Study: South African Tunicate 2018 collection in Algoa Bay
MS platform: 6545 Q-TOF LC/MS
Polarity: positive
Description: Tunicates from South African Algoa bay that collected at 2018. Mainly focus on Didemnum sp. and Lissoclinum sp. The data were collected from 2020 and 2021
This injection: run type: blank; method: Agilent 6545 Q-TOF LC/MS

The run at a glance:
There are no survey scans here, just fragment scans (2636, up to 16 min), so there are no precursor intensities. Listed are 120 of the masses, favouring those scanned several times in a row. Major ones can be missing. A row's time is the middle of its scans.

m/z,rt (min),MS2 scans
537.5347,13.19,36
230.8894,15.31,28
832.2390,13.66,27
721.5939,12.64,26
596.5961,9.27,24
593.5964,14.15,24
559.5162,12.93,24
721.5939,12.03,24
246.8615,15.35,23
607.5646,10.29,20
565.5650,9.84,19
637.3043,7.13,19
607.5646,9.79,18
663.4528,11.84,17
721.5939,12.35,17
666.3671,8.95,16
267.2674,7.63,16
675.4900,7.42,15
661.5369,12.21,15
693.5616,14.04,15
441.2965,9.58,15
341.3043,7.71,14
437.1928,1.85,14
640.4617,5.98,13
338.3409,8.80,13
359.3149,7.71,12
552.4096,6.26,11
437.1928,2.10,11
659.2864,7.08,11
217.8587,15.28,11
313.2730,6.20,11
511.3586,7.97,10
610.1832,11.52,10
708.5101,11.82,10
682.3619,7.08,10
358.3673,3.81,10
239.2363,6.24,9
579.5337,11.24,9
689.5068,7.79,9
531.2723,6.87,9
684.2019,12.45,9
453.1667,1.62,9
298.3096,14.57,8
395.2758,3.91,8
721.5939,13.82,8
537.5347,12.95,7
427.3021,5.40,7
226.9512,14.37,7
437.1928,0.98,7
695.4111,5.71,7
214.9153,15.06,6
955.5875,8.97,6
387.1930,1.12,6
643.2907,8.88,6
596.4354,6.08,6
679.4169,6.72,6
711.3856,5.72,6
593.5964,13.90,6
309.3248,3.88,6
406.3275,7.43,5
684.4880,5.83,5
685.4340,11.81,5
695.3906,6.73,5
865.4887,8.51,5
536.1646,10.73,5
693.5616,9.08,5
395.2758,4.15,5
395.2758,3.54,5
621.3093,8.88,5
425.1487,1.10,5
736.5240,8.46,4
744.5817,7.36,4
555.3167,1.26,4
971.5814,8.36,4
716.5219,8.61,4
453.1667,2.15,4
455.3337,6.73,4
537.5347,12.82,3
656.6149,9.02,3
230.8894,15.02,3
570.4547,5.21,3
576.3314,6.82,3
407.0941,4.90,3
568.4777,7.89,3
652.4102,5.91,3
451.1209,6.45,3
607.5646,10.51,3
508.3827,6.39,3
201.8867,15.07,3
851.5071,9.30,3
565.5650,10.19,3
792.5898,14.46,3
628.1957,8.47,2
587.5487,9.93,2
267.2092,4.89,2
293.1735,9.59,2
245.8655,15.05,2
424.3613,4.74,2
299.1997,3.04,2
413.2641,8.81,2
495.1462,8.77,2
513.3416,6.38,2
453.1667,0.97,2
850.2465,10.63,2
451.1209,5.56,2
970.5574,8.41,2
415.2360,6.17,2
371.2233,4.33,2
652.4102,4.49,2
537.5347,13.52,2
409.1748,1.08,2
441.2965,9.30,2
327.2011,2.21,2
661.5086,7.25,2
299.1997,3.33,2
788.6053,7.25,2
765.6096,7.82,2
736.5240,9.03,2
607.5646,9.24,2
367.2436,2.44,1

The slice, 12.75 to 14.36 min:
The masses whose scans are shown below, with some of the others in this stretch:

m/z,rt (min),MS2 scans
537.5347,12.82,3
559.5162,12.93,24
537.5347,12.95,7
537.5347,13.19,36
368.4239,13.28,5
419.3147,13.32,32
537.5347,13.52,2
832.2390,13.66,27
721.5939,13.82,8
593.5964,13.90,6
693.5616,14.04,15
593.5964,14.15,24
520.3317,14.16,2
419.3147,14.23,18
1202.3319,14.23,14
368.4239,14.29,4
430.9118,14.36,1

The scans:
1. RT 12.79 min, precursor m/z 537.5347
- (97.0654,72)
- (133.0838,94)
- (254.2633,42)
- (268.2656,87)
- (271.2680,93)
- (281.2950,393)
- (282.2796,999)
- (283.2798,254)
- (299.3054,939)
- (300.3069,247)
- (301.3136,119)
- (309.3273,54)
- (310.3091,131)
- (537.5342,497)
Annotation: Tentatively N-[2-(hexadecanoylamino)ethyl]hexadecanamide, CCCCCCCCCCCCCCCC(=O)NCCNC(=O)CCCCCCCCCCCCCCC or a related isomer (C34H68N2O2, [M+H]+). (p = 0.65). Likely class: Fatty Acyls.
Peaks:
- m/z 537.5342 precursor
- m/z 310.3091 C20H40NO+
- m/z 309.3273 C20H41N2+
- m/z 299.3054 C18H39N2O+
- m/z 282.2796 C18H36NO+
- m/z 281.2950 C18H37N2+
- m/z 97.0654 C6H9O+

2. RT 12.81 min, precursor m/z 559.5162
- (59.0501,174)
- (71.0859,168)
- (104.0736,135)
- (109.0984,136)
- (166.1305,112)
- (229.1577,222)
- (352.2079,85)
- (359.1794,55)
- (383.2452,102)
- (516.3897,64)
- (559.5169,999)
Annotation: Composition C34H68N2NaO2+; not identified further. This ion alone may not settle the call.

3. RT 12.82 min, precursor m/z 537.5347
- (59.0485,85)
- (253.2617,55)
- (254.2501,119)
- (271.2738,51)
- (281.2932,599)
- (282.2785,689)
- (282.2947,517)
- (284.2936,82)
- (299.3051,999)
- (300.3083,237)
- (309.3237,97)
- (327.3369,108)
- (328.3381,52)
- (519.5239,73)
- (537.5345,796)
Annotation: C34H69N2O2+; most likely C34H68N2O2 as [M+H]+. No structure assigned. This scan alone may not settle the call. (p = 0.93).
Peaks:
- m/z 537.5345 precursor
- m/z 519.5239 C34H67N2O+ loss of H2O
- m/z 327.3369 C20H43N2O+
- m/z 299.3051 C18H39N2O+
- m/z 284.2936 C18H38NO+
- m/z 282.2785 C18H36NO+
- m/z 271.2738 C16H35N2O+
- m/z 59.0485 C3H7O+
Ranked candidates for C34H68N2O2 [M+H]+:
- N-[2-(hexadecanoylamino)ethyl]hexadecanamide, CCCCCCCCCCCCCCCC(=O)NCCNC(=O)CCCCCCCCCCCCCCC 0.45
- not listed 0.55

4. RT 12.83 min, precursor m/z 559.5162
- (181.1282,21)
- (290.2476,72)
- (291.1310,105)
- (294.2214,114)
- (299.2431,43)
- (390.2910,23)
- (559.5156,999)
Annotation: Composition C34H68N2NaO2+; not identified further. This ion alone may not settle the call.

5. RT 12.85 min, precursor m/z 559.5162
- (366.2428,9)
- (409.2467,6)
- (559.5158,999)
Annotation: Composition C34H68N2NaO2+; not identified further. This ion alone may not settle the call.

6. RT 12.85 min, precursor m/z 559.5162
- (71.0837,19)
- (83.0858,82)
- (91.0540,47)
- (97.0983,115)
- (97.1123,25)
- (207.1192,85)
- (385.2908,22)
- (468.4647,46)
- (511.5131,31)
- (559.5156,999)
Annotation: Composition C34H68N2NaO2+; not identified further. This ion alone may not settle the call.

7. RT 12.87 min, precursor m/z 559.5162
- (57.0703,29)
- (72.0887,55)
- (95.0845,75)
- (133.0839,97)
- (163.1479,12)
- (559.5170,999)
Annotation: Ion formula probably C34H68N2NaO2+. This ion alone may not settle the call.

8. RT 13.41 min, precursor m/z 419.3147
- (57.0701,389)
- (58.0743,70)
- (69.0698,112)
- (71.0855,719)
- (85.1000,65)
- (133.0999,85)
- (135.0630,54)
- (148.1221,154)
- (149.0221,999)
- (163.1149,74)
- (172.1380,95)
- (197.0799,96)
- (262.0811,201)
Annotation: Composition C26H43O4+; not identified further. This scan alone may not settle the call.

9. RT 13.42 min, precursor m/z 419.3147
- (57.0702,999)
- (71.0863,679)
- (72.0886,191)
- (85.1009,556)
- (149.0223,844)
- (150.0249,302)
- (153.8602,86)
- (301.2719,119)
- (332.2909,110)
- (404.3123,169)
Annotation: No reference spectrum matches. Formula: undetermined. By mass alone: 85.1009 C6H13+, 71.0863 C5H11+, 57.0702 C4H9+.

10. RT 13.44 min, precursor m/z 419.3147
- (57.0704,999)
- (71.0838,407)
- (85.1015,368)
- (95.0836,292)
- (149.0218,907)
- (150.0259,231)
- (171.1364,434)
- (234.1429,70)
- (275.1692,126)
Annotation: Composition C26H43O4+; not identified further. This scan alone may not settle the call. Some main peaks are unassigned, so the spectrum may be mixed.

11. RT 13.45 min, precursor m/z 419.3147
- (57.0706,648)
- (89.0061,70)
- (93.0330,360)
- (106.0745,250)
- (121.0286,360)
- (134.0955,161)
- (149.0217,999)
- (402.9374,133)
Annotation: Composition C26H43O4+; not identified further. This scan alone may not settle the call. Some main peaks are unassigned, so the spectrum may be mixed.

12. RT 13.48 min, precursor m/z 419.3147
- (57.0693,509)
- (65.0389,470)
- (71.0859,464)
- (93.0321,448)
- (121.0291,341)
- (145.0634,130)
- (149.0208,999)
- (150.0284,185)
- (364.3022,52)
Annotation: Composition C26H43O4+; not identified further. This scan alone may not settle the call. (p = 0.97).
Peaks:
- m/z 121.0291 C7H5O2+
- m/z 71.0859 C5H11+
- m/z 65.0389 C5H5+
- m/z 57.0693 C4H9+
Ranked candidates for C26H42O4 [M+H]+:
- Diisononyl phthalate, CC(C)CCCCCCOC(=O)c1ccccc1C(=O)OCCCCCCC(C)C 0.23
- Maxacalcitol, C=C1C(=CC=C2CCCC3(C)C2CCC3C(C)OCCC(C)(C)O)CC(O)CC1O 0.20
- bis(2,6-dimethylheptan-2-yl) benzene-1,2-dicarboxylate, CC(C)CCCC(C)(C)OC(=O)c1ccccc1C(=O)OC(C)(C)CCCC(C)C 0.06
- Octyl decyl phthalate, CCCCCCCCCCOC(=O)c1ccccc1C(=O)OCCCCCCCC 0.04
- Dinonyl phthalate, CCCCCCCCCOC(=O)c1ccccc1C(=O)OCCCCCCCCC 0.03
- not listed 0.44

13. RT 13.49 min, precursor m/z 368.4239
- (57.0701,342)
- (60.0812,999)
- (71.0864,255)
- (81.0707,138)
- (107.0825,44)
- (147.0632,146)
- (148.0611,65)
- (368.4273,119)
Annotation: Tentatively docosyl(trimethyl)azanium, CCCCCCCCCCCCCCCCCCCCCC[N+](C)(C)C or a related isomer (C25H54N, [M]+). (p = 0.52). Likely class: Organonitrogen compounds.
Peaks:
- m/z 368.4273 precursor
- m/z 71.0864 C5H11+
- m/z 60.0812 C3H10N+
- m/z 57.0701 C4H9+
Ranked candidates for C25H54N [M]+:
- docosyl(trimethyl)azanium, CCCCCCCCCCCCCCCCCCCCCC[N+](C)(C)C 0.44
- not listed 0.56

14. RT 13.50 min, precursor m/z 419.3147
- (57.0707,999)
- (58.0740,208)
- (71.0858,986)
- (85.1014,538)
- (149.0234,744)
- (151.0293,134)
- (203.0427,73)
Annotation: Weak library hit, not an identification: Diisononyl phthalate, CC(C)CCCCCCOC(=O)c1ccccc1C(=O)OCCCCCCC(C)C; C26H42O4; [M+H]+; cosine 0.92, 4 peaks. Ranked ion formulas (unconfirmed): C26H43O4+ 0.84. Top candidate: [M+H]+ of C26H42O4. Under C26H43O4+: fragment formulas: 149.0234 C8H5O3+, 85.1014 C6H13+, 71.0858 C5H11+, 57.0707 C4H9+.

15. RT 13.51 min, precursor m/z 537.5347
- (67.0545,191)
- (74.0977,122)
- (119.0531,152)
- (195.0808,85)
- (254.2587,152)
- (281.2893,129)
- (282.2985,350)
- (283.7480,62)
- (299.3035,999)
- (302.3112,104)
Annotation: Ion formula probably C34H69N2O2+.

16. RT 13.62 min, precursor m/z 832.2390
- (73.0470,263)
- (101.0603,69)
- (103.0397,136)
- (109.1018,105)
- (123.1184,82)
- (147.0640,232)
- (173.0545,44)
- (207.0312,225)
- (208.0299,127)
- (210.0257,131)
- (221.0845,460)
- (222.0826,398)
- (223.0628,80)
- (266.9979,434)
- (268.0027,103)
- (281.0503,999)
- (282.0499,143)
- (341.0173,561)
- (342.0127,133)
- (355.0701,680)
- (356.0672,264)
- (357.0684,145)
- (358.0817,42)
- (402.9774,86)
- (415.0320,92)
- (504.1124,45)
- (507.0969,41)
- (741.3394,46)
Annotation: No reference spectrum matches. Formula: undetermined. By mass alone: 109.1018 C8H13+, 103.0397 C4H7O3+, 101.0603 C5H9O2+.

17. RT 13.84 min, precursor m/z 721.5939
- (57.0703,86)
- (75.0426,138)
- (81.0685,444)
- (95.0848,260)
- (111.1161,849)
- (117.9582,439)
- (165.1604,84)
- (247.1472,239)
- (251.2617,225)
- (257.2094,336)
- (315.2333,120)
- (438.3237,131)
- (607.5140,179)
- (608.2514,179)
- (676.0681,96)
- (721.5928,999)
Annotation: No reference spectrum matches. Formula: undetermined. By mass alone: 111.1161 C8H15+, 95.0848 C7H11+, 57.0703 C4H9+.

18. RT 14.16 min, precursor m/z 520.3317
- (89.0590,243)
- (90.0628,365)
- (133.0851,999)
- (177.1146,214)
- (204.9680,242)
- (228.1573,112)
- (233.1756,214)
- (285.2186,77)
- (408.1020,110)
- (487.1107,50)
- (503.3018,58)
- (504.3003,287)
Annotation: Composition C22H50NO12+; not identified further. (p = 0.98). Likely class: Organooxygen compounds.
Peaks:
- m/z 504.3003 C21H46NO12+ loss of CH4
- m/z 233.1756 C12H25O4+
- m/z 177.1146 C11H15NO+•
- m/z 133.0851 C6H13O3+
- m/z 89.0590 C4H9O2+

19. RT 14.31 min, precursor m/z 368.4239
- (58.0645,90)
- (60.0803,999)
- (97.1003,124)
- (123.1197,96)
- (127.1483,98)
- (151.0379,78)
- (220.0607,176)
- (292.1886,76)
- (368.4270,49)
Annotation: Tentatively docosyl(trimethyl)azanium, CCCCCCCCCCCCCCCCCCCCCC[N+](C)(C)C or a related isomer (C25H54N, [M]+). (p = 0.68). Likely class: Organonitrogen compounds. This scan alone may not settle the call.
Peaks:
- m/z 368.4270 precursor
- m/z 127.1483 C9H19+
- m/z 97.1003 C7H13+
- m/z 60.0803 C3H10N+
- m/z 58.0645 C3H8N+

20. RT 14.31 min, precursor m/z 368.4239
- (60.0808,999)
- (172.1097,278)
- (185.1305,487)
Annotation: Likely docosyl(trimethyl)azanium, CCCCCCCCCCCCCCCCCCCCCC[N+](C)(C)C or a close isomer (C25H54N, [M]+). (p = 0.71). Likely class: Organonitrogen compounds. This scan alone may not settle the call.
Peaks:
- m/z 60.0808 C3H10N+

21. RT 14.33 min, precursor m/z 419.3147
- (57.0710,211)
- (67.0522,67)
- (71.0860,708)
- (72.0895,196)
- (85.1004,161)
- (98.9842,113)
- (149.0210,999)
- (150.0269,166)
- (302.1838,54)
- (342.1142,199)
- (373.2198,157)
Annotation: Composition C26H43O4+; not identified further. This scan alone may not settle the call. Some main peaks are unassigned, so the spectrum may be mixed.

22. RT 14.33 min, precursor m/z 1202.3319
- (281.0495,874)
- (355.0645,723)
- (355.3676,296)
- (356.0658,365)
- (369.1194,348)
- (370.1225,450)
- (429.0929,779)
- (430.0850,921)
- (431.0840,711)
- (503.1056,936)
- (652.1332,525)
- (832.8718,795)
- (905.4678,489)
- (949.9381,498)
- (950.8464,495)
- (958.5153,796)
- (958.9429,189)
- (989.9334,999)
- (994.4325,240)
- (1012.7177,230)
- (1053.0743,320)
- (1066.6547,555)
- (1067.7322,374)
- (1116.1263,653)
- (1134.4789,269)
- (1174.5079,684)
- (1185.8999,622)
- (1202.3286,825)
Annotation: Likely siloxane background ion. This scan alone may not settle the call. (p = 0.93)

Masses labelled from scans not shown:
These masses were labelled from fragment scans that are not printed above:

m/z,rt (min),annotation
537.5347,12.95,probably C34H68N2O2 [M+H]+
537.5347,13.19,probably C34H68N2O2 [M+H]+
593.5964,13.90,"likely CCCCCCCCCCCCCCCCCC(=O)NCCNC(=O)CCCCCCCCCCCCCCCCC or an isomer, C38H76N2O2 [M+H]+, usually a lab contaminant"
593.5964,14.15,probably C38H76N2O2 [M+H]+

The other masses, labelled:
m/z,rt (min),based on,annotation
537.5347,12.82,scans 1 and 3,"tentatively N-[2-(hexadecanoylamino)ethyl]hexadecanamide or an isomer, C34H68N2O2 [M+H]+, usually a lab contaminant"
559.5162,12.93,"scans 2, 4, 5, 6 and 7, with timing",probably [M+Na]+ of the molecule that gives 537.5347 (C34H68N2O2)
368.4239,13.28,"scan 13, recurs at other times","tentatively docosyl(trimethyl)azanium or an isomer, C25H54N [M]+, usually a lab contaminant (perhaps background, or a peak's tail)"
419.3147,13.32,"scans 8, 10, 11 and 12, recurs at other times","probably C26H43O4+ (perhaps background, or a peak's tail)"
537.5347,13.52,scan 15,tentatively C34H69N2O2+
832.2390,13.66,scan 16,unknown
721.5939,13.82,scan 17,unknown
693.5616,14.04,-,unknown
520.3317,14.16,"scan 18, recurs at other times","C22H50NO12+ (perhaps background, or a peak's tail)"
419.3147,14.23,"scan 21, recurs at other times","probably C26H43O4+ (the spectrum may be mixed) (perhaps background, or a peak's tail)"
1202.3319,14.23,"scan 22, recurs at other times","probably a siloxane background ion (perhaps background, or a peak's tail)"
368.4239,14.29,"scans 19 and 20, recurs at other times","likely docosyl(trimethyl)azanium or an isomer, C25H54N [M]+, usually a lab contaminant (perhaps background, or a peak's tail)"
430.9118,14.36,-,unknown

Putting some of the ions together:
- At 12.95 min, 2 masses probably come from one molecule, C34H68N2O2: 537.5347 [M+H]+ and 559.5162 [M+Na]+.